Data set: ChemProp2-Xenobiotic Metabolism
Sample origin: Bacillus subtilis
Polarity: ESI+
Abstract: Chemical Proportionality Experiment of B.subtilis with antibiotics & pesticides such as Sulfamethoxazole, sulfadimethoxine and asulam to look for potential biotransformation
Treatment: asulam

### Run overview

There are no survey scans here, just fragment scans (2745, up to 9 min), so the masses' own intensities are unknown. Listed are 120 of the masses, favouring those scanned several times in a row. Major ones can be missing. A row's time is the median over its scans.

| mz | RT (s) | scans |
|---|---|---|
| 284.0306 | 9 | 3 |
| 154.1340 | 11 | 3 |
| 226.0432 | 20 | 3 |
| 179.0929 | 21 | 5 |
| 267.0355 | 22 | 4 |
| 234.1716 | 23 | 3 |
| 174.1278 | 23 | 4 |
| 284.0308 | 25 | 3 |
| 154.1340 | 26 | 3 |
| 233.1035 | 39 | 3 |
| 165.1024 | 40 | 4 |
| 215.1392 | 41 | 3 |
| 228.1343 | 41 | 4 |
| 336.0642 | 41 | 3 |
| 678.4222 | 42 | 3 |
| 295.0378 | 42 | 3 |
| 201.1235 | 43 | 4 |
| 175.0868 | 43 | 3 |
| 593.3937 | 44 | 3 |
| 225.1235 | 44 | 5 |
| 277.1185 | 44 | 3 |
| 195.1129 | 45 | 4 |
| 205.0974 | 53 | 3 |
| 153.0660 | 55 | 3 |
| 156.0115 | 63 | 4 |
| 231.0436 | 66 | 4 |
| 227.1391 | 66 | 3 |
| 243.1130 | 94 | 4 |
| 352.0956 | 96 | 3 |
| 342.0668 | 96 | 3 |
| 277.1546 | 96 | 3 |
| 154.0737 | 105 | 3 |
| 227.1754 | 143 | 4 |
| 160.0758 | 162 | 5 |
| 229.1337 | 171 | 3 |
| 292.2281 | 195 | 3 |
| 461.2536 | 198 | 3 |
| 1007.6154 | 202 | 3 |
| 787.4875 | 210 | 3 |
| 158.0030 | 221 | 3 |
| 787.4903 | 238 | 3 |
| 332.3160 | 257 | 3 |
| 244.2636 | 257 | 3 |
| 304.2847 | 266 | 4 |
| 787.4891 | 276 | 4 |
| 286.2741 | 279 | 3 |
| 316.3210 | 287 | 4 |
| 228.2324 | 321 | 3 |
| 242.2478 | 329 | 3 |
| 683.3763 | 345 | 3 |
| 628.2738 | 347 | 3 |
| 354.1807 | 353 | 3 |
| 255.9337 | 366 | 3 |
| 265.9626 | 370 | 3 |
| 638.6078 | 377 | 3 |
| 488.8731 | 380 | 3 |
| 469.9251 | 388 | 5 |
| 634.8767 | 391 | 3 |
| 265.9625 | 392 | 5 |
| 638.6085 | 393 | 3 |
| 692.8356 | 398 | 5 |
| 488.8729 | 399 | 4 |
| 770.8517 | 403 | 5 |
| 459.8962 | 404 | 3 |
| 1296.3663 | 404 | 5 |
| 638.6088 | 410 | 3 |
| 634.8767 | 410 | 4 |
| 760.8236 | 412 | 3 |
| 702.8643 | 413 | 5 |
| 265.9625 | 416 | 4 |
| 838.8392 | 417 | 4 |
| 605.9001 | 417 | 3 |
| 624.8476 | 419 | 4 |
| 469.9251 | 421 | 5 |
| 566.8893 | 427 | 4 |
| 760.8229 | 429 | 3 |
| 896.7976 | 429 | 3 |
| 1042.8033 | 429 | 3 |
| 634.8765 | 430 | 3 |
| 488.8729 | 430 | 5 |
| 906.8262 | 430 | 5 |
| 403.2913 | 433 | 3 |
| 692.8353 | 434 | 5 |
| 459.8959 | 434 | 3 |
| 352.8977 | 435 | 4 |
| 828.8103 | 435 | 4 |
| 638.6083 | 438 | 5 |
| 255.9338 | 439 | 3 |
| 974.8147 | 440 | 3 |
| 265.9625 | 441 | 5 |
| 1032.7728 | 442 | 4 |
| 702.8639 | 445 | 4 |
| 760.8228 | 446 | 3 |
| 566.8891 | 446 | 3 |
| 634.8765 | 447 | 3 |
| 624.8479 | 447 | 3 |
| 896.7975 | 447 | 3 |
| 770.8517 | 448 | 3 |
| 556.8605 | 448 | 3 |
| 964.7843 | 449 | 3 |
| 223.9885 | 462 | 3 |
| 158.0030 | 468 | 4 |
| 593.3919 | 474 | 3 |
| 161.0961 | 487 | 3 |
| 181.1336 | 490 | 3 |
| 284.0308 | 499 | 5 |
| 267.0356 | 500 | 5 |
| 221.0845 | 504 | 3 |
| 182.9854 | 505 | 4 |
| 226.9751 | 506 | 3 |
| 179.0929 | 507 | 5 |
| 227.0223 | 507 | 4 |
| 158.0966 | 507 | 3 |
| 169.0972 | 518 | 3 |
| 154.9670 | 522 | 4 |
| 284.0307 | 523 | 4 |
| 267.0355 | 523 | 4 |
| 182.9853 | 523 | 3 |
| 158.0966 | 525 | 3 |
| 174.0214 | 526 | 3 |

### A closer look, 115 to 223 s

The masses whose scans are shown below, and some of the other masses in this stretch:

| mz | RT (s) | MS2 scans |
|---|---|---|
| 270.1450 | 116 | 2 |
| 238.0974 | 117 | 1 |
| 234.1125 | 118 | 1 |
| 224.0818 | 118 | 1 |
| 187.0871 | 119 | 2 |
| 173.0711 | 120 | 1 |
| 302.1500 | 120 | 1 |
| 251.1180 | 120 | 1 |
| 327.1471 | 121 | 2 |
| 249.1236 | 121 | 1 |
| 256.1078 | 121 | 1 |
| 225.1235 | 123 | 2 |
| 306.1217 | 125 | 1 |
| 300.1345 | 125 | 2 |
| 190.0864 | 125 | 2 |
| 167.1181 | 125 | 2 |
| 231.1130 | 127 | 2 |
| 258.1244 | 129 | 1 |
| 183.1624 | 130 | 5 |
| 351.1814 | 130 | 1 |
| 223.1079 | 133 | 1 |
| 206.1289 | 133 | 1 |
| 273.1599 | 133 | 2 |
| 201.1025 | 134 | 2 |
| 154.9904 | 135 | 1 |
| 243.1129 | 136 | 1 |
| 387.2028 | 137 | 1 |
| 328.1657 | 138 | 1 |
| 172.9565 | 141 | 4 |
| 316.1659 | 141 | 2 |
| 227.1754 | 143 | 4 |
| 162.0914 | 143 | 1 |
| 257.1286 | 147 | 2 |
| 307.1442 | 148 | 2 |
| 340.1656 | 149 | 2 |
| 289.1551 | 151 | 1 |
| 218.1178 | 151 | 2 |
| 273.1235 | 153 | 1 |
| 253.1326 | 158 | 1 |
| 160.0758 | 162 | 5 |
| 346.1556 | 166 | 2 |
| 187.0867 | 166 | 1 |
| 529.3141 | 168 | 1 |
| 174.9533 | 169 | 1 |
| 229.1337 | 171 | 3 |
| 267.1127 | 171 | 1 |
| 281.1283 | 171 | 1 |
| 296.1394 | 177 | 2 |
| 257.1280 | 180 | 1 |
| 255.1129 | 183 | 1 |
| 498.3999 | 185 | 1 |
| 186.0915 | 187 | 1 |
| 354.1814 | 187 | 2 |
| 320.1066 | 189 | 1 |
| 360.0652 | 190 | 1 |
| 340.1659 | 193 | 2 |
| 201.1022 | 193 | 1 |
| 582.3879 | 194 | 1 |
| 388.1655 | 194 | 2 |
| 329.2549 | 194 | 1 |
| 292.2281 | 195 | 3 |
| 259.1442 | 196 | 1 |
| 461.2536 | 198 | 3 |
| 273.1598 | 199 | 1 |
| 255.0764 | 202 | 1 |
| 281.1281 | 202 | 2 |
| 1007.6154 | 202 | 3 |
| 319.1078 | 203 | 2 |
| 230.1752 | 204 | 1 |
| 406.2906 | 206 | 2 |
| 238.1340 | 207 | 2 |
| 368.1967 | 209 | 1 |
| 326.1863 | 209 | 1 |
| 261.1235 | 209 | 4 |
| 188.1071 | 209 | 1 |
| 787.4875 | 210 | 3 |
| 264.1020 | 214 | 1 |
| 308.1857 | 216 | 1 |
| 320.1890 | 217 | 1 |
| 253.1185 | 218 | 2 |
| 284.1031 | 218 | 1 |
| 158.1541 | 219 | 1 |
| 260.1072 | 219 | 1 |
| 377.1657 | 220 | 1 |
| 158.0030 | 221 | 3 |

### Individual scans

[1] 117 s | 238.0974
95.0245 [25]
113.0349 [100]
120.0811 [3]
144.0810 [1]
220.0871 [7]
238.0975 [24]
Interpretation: C14H12N3O+; most likely C14H11N3O as [M+H]+. No structure assigned. Some main peaks are unassigned, so the spectrum may be mixed.

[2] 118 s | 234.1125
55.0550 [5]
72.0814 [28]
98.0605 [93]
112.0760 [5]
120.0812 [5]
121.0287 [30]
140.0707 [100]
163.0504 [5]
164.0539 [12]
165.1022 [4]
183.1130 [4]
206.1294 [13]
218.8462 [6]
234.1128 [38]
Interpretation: C13H16NO3+; most likely C13H15NO3 as [M+H]+. No structure assigned. Confidence 0.84.

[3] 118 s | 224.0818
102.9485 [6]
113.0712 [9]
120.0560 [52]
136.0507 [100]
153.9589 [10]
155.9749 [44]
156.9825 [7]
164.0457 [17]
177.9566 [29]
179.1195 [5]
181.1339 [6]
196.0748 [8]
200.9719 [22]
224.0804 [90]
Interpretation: Fragments with one fitting formula: 120.0560 C6H6N3+, 113.0712 C5H9N2O+.

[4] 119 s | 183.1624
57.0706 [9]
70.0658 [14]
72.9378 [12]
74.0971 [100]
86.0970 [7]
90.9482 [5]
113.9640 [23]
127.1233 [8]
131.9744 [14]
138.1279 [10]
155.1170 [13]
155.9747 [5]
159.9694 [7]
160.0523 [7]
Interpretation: Fragments with one fitting formula: 138.1279 C9H16N+, 127.1233 C7H15N2+, 86.0970 C5H12N+.

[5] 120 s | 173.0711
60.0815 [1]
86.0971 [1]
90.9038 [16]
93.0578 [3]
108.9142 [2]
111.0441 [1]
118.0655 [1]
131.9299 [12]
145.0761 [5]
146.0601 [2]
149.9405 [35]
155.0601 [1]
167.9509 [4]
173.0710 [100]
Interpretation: Mass differences fit CO to 145.0761. Ion formula probably C10H9N2O+. This ion alone may not settle the call.

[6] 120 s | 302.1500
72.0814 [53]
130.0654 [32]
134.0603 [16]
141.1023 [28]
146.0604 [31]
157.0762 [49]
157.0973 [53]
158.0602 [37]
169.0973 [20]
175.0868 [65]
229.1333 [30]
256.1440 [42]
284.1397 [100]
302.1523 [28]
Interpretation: Mass differences fit H2O to 284.1397, CH2O2 to 256.1440. Tentatively CC(C)C1NC(=O)C2CC3(O)c4ccccc4NC3N2C1=O or a related isomer (C16H19N3O3, [M+H]+). Confidence 0.60.

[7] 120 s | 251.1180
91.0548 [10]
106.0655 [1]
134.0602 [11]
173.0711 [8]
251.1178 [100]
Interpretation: Mass differences fit C6H6 to 173.0711. [M+H]+ of C16H14N2O, probably Arborine, Cn1c(Cc2ccccc2)nc(=O)c2ccccc21. Confidence 0.80.
Ranked candidates for C16H14N2O [M+H]+: Arborine, Cn1c(Cc2ccccc2)nc(=O)c2ccccc21: 0.80 | 2-benzyl-6-methyl-3H-quinazolin-4-one, Cc1ccc2nc(Cc3ccccc3)[nH]c(=O)c2c1: 0.06 | 2-benzyl-8-methyl-3H-quinazolin-4-one, Cc1cccc2c(=O)[nH]c(Cc3ccccc3)nc12: 0.06 | other: 0.08

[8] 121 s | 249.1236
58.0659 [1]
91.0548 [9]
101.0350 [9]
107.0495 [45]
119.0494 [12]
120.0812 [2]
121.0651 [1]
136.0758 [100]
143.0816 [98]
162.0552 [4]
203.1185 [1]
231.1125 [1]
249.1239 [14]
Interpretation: [M+H]+ of C13H16N2O3; best candidate, uncertain: 5-[(4-hydroxyphenyl)methyl]-3-propylimidazolidine-2,4-dione, CCCN1C(=O)NC(Cc2ccc(O)cc2)C1=O. Confidence 0.68.
Ranked candidates for C13H16N2O3 [M+H]+: 5-[(4-hydroxyphenyl)methyl]-3-propylimidazolidine-2,4-dione, CCCN1C(=O)NC(Cc2ccc(O)cc2)C1=O: 0.68 | other: 0.32

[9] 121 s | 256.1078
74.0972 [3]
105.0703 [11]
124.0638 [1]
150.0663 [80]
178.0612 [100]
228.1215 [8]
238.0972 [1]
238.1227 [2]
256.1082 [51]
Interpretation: Mass differences fit C6H6 to 178.0612. C14H14N3O2+; most likely C14H13N3O2 as [M+H]+. No structure assigned. This scan alone may not settle the call. Confidence 0.89.

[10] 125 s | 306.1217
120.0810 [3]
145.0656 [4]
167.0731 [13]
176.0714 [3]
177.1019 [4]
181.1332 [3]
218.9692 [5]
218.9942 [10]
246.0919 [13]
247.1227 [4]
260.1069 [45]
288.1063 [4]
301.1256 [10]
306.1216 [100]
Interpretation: Composition C16H17N3NaO2+; not identified further. This ion alone may not settle the call.

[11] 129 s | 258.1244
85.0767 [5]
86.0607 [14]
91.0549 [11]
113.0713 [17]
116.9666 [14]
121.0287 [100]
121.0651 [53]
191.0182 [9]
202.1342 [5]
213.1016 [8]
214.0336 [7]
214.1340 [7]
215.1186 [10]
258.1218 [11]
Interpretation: Mass differences fit HNCO to 215.1186. Fragments with one fitting formula: 121.0651 C8H9O+, 113.0713 C5H9N2O+. Tentative formulas, best first: C14H16N3O2+ 0.44.

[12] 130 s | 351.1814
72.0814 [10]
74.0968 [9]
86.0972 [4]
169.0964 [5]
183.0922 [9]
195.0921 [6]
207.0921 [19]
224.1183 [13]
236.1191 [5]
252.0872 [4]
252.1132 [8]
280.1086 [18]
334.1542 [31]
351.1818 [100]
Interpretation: Mass differences fit NH3 to 334.1542. Ion formula probably C20H23N4O2+. Confidence 0.51.

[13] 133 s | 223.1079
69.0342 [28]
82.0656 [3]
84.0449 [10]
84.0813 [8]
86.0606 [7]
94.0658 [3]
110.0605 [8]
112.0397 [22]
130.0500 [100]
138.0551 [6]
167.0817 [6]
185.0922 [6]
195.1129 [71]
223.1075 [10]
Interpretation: Mass differences fit CO to 195.1129. Ion formula probably C11H15N2O3+. Confidence 0.72.

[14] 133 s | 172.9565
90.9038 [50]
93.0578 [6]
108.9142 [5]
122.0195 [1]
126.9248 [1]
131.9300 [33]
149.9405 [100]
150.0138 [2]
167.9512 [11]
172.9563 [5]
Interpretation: Reads as inorganic or metal-containing ion. Confidence 0.80.

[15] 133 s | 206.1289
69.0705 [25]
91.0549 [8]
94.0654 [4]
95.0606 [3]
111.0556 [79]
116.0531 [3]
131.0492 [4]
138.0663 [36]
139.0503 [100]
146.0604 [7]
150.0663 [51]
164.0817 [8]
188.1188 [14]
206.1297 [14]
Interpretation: Mass differences fit H2O to 188.1188, C4H8 to 150.0663, C5H8 to 138.0663. C11H16N3O+; most likely C11H15N3O as [M+H]+. No structure assigned. Confidence 0.83.
Ranked candidates for C11H15N3O [M+H]+: 5-methyl-N-[(E)-pent-3-enyl]pyrazine-2-carboxamide, CC=CCCNC(=O)c1cnc(C)cn1: 0.24 | N-(1-cyclopropylethyl)-5-methylpyrazine-2-carboxamide, Cc1cnc(C(=O)NC(C)C2CC2)cn1: 0.04 | other: 0.72

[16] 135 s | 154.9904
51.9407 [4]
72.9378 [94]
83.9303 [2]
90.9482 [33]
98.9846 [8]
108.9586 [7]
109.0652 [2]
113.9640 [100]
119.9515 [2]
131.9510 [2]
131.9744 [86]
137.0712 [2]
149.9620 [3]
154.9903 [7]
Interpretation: Reads as inorganic or metal-containing ion. Confidence 0.80.

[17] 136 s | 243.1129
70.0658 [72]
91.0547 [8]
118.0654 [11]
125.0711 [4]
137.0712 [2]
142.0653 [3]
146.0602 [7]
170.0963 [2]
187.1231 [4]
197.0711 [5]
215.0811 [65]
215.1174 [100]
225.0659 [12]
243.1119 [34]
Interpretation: Mass differences fit CO to 215.1174, C2H4 to 215.0811. C14H15N2O2+; most likely C14H14N2O2 as [M+H]+. No structure assigned. Confidence 0.85.
Ranked candidates: O=C1NC(=Cc2ccccc2)C(=O)N2CCCC12 as [M+H]+: 0.47 | O=C1NC(C(O)c2ccccc2)C(=O)N2CCCC12 as [M+H-H2O]+: 0.04 | other: 0.49

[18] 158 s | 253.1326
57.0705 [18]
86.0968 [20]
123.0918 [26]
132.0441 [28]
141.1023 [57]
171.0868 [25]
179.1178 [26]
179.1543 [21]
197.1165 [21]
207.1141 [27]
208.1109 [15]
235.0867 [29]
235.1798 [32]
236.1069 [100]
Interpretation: Mass differences fit NH3 to 236.1069, CH3NO to 208.1109. Fragments with one fitting formula: 123.0918 C7H11N2+, 86.0968 C5H12N+. Commonly read as 86.0968 (leucine or isoleucine immonium), though other structures fit.

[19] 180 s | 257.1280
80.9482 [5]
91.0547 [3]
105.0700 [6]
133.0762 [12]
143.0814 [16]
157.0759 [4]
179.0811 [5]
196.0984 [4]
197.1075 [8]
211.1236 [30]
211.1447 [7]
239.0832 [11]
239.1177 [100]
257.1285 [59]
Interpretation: Composition C15H17N2O2+; not identified further. Confidence 0.99.

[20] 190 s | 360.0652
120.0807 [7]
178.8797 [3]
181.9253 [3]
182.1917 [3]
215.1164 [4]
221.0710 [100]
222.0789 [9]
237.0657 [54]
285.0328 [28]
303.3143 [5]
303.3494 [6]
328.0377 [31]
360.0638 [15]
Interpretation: Mass differences fit C2H5NO2 to 285.0328. Fragments with one fitting formula: 120.0807 C8H10N+.

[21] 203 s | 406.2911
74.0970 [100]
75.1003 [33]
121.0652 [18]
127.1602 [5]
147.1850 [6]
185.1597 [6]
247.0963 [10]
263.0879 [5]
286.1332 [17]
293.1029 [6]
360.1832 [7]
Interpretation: Fragments with one fitting formula: 121.0652 C8H9O+, 74.0970 C4H12N+.

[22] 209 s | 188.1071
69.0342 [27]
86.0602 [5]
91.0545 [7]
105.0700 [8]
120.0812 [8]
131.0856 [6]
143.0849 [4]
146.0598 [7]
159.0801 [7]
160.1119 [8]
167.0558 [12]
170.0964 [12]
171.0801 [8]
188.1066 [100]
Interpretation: Composition C12H14NO+; not identified further. Confidence 0.91.

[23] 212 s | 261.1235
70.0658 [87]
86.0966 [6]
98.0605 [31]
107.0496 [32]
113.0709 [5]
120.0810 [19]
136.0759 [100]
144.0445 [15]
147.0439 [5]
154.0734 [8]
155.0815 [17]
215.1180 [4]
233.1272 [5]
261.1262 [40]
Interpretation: Putatively cyclo(tyrosyl-prolyl) (C14H16N2O3, [M+H]+): O=C1C(Cc2ccc(O)cc2)N=C(O)C2CCCN12

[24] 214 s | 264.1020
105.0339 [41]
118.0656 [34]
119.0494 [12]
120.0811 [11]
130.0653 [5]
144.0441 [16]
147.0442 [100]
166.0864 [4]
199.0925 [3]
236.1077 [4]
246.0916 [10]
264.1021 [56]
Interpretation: Composition C17H14NO2+; not identified further. Confidence 1.00.

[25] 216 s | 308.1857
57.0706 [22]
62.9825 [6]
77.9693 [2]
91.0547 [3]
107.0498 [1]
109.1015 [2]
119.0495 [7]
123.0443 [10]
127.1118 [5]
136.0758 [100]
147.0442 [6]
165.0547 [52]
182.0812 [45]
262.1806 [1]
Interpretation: Putatively Tyr-C8:0 (C17H25NO4, [M+H]+): c1cc(O)ccc1CC(NC(=O)CCCCCCC)C(=O)O

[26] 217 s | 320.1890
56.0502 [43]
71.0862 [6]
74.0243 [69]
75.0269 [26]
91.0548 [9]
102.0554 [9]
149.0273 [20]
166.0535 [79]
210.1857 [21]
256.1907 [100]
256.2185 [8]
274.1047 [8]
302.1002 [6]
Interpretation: C15H30NO4S+; most likely C15H29NO4S as [M+H]+. No structure assigned. Confidence 0.95.
Ranked candidates for C15H29NO4S [M+H]+: 2-(decanoylamino)-4-methylsulfinylbutanoic acid, CCCCCCCCCC(=O)NC(CCS(C)=O)C(=O)O (in silico): 0.12 | other: 0.88

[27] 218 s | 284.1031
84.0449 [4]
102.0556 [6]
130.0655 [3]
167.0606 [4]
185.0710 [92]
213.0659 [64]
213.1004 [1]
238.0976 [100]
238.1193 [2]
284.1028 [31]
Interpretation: C15H14N3O3+; most likely C15H13N3O3 as [M+H]+. No structure assigned. Confidence 1.00.
Ranked candidates for C15H13N3O3 [M+H]+: 2-(9H-pyrido[3,4-b]indole-3-carbonylamino)propanoic acid, CC(NC(=O)c1cc2c(cn1)[nH]c1ccccc12)C(=O)O: 0.29 | CC(NC(=O)c1nccc2c1[nH]c1ccccc12)C(=O)O (in silico): 0.15 | other: 0.56

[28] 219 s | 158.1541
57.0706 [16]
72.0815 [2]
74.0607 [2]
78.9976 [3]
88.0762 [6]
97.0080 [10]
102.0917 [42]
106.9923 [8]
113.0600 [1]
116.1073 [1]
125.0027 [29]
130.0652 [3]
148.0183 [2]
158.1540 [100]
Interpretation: C9H20NO+; most likely C9H19NO as [M+H]+. No structure assigned. Confidence 0.92.

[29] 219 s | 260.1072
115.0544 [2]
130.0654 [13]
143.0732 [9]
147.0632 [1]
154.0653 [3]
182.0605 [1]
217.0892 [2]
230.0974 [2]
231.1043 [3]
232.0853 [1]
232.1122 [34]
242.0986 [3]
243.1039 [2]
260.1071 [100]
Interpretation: C18H14NO+; most likely C18H13NO as [M+H]+. No structure assigned. Confidence 0.95.

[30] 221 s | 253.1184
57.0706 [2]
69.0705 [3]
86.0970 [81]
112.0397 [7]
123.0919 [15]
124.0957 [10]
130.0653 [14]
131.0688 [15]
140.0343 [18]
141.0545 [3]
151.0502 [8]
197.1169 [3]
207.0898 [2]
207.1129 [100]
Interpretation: C12H17N2O4+; most likely C12H16N2O4 as [M+H]+. No structure assigned. Confidence 0.97.
Ranked candidates for C12H16N2O4 [M+H]+: CCC(C)C(NC(=O)c1ncccc1O)C(=O)O: 0.16 | other: 0.84

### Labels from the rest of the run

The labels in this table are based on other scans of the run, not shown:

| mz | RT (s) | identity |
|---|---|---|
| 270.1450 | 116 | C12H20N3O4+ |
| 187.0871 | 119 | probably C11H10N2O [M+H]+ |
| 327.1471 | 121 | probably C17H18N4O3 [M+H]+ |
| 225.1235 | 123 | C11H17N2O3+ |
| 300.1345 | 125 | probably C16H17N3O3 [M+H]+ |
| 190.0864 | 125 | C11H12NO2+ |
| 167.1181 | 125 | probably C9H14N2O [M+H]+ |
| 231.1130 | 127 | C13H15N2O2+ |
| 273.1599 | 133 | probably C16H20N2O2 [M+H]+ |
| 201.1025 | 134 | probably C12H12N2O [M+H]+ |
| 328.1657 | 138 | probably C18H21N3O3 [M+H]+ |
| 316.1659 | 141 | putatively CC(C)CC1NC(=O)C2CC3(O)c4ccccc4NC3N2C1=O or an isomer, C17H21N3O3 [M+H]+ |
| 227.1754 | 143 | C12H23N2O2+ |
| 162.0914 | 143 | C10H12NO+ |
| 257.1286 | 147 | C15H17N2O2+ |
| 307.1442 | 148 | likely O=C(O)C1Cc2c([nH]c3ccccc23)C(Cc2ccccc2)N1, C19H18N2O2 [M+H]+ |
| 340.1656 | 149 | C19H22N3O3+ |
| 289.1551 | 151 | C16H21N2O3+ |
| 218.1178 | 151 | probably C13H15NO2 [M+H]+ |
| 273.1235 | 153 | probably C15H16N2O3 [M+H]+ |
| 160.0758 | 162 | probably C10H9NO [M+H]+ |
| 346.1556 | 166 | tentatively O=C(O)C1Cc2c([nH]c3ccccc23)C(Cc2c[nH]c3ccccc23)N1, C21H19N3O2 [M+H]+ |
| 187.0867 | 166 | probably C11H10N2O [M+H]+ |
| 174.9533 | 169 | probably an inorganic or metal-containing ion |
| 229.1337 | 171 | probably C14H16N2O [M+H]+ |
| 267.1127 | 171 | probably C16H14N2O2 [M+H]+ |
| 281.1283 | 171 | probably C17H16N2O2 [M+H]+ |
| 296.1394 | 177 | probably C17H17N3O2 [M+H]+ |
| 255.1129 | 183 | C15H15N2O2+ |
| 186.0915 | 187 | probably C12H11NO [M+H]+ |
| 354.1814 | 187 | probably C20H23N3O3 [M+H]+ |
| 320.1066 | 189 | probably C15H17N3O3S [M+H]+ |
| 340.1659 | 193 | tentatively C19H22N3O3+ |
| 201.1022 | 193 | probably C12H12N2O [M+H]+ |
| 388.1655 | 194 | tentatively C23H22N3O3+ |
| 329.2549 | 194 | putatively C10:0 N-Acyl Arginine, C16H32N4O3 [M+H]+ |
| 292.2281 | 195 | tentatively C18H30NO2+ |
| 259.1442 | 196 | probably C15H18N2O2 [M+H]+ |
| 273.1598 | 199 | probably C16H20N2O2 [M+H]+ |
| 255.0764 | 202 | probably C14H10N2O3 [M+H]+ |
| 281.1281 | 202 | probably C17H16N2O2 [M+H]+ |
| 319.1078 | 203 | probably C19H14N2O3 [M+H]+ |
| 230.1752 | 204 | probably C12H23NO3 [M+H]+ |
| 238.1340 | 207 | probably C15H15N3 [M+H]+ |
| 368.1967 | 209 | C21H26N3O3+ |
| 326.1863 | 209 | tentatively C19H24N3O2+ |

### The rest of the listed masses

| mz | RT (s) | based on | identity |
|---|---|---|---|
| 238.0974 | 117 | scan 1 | probably C14H11N3O [M+H]+ (the spectrum may be mixed) |
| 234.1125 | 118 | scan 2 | probably C13H15NO3 [M+H]+ |
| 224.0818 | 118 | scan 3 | not assigned |
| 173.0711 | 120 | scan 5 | tentatively C10H9N2O+ |
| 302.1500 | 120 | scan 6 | tentatively CC(C)C1NC(=O)C2CC3(O)c4ccccc4NC3N2C1=O or an isomer, C16H19N3O3 [M+H]+ |
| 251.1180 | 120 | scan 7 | likely Arborine, C16H14N2O [M+H]+ |
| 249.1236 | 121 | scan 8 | tentatively 5-[(4-hydroxyphenyl)methyl]-3-propylimidazolidine-2,4-dione, C13H16N2O3 [M+H]+ |
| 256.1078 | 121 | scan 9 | probably C14H13N3O2 [M+H]+ |
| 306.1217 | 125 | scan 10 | probably C16H17N3NaO2+ |
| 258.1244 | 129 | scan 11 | not assigned |
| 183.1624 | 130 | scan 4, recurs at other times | not assigned (perhaps background, or a peak's tail) |
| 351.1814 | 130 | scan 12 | tentatively C20H23N4O2+ |
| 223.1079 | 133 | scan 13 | tentatively C11H15N2O3+ |
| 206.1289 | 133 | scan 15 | probably C11H15N3O [M+H]+ |
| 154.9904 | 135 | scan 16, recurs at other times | probably an inorganic or metal-containing ion (perhaps background, or a peak's tail) |
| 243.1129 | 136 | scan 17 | probably C14H14N2O2 [M+H]+ |
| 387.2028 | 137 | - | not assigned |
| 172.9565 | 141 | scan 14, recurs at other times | probably an inorganic or metal-containing ion (perhaps background, or a peak's tail) |
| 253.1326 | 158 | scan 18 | not assigned |
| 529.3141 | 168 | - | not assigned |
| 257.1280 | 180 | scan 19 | C15H17N2O2+ |
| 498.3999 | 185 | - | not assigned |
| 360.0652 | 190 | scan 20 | not assigned |
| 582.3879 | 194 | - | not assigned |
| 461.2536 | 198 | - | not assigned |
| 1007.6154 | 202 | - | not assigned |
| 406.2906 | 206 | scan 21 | not assigned |
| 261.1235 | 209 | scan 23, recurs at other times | putatively cyclo(tyrosyl-prolyl), C14H16N2O3 [M+H]+ (perhaps background, or a peak's tail) |
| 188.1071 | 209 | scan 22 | C12H14NO+ |
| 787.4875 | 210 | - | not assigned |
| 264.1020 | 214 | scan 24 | C17H14NO2+ |
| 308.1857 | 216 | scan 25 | putatively Tyr-C8:0, C17H25NO4 [M+H]+ |
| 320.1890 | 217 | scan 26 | probably C15H29NO4S [M+H]+ |
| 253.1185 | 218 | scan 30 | probably C12H16N2O4 [M+H]+ |
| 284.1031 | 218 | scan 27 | probably C15H13N3O3 [M+H]+ |
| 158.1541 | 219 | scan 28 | probably C9H19NO [M+H]+ |
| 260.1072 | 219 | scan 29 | probably C18H13NO [M+H]+ |
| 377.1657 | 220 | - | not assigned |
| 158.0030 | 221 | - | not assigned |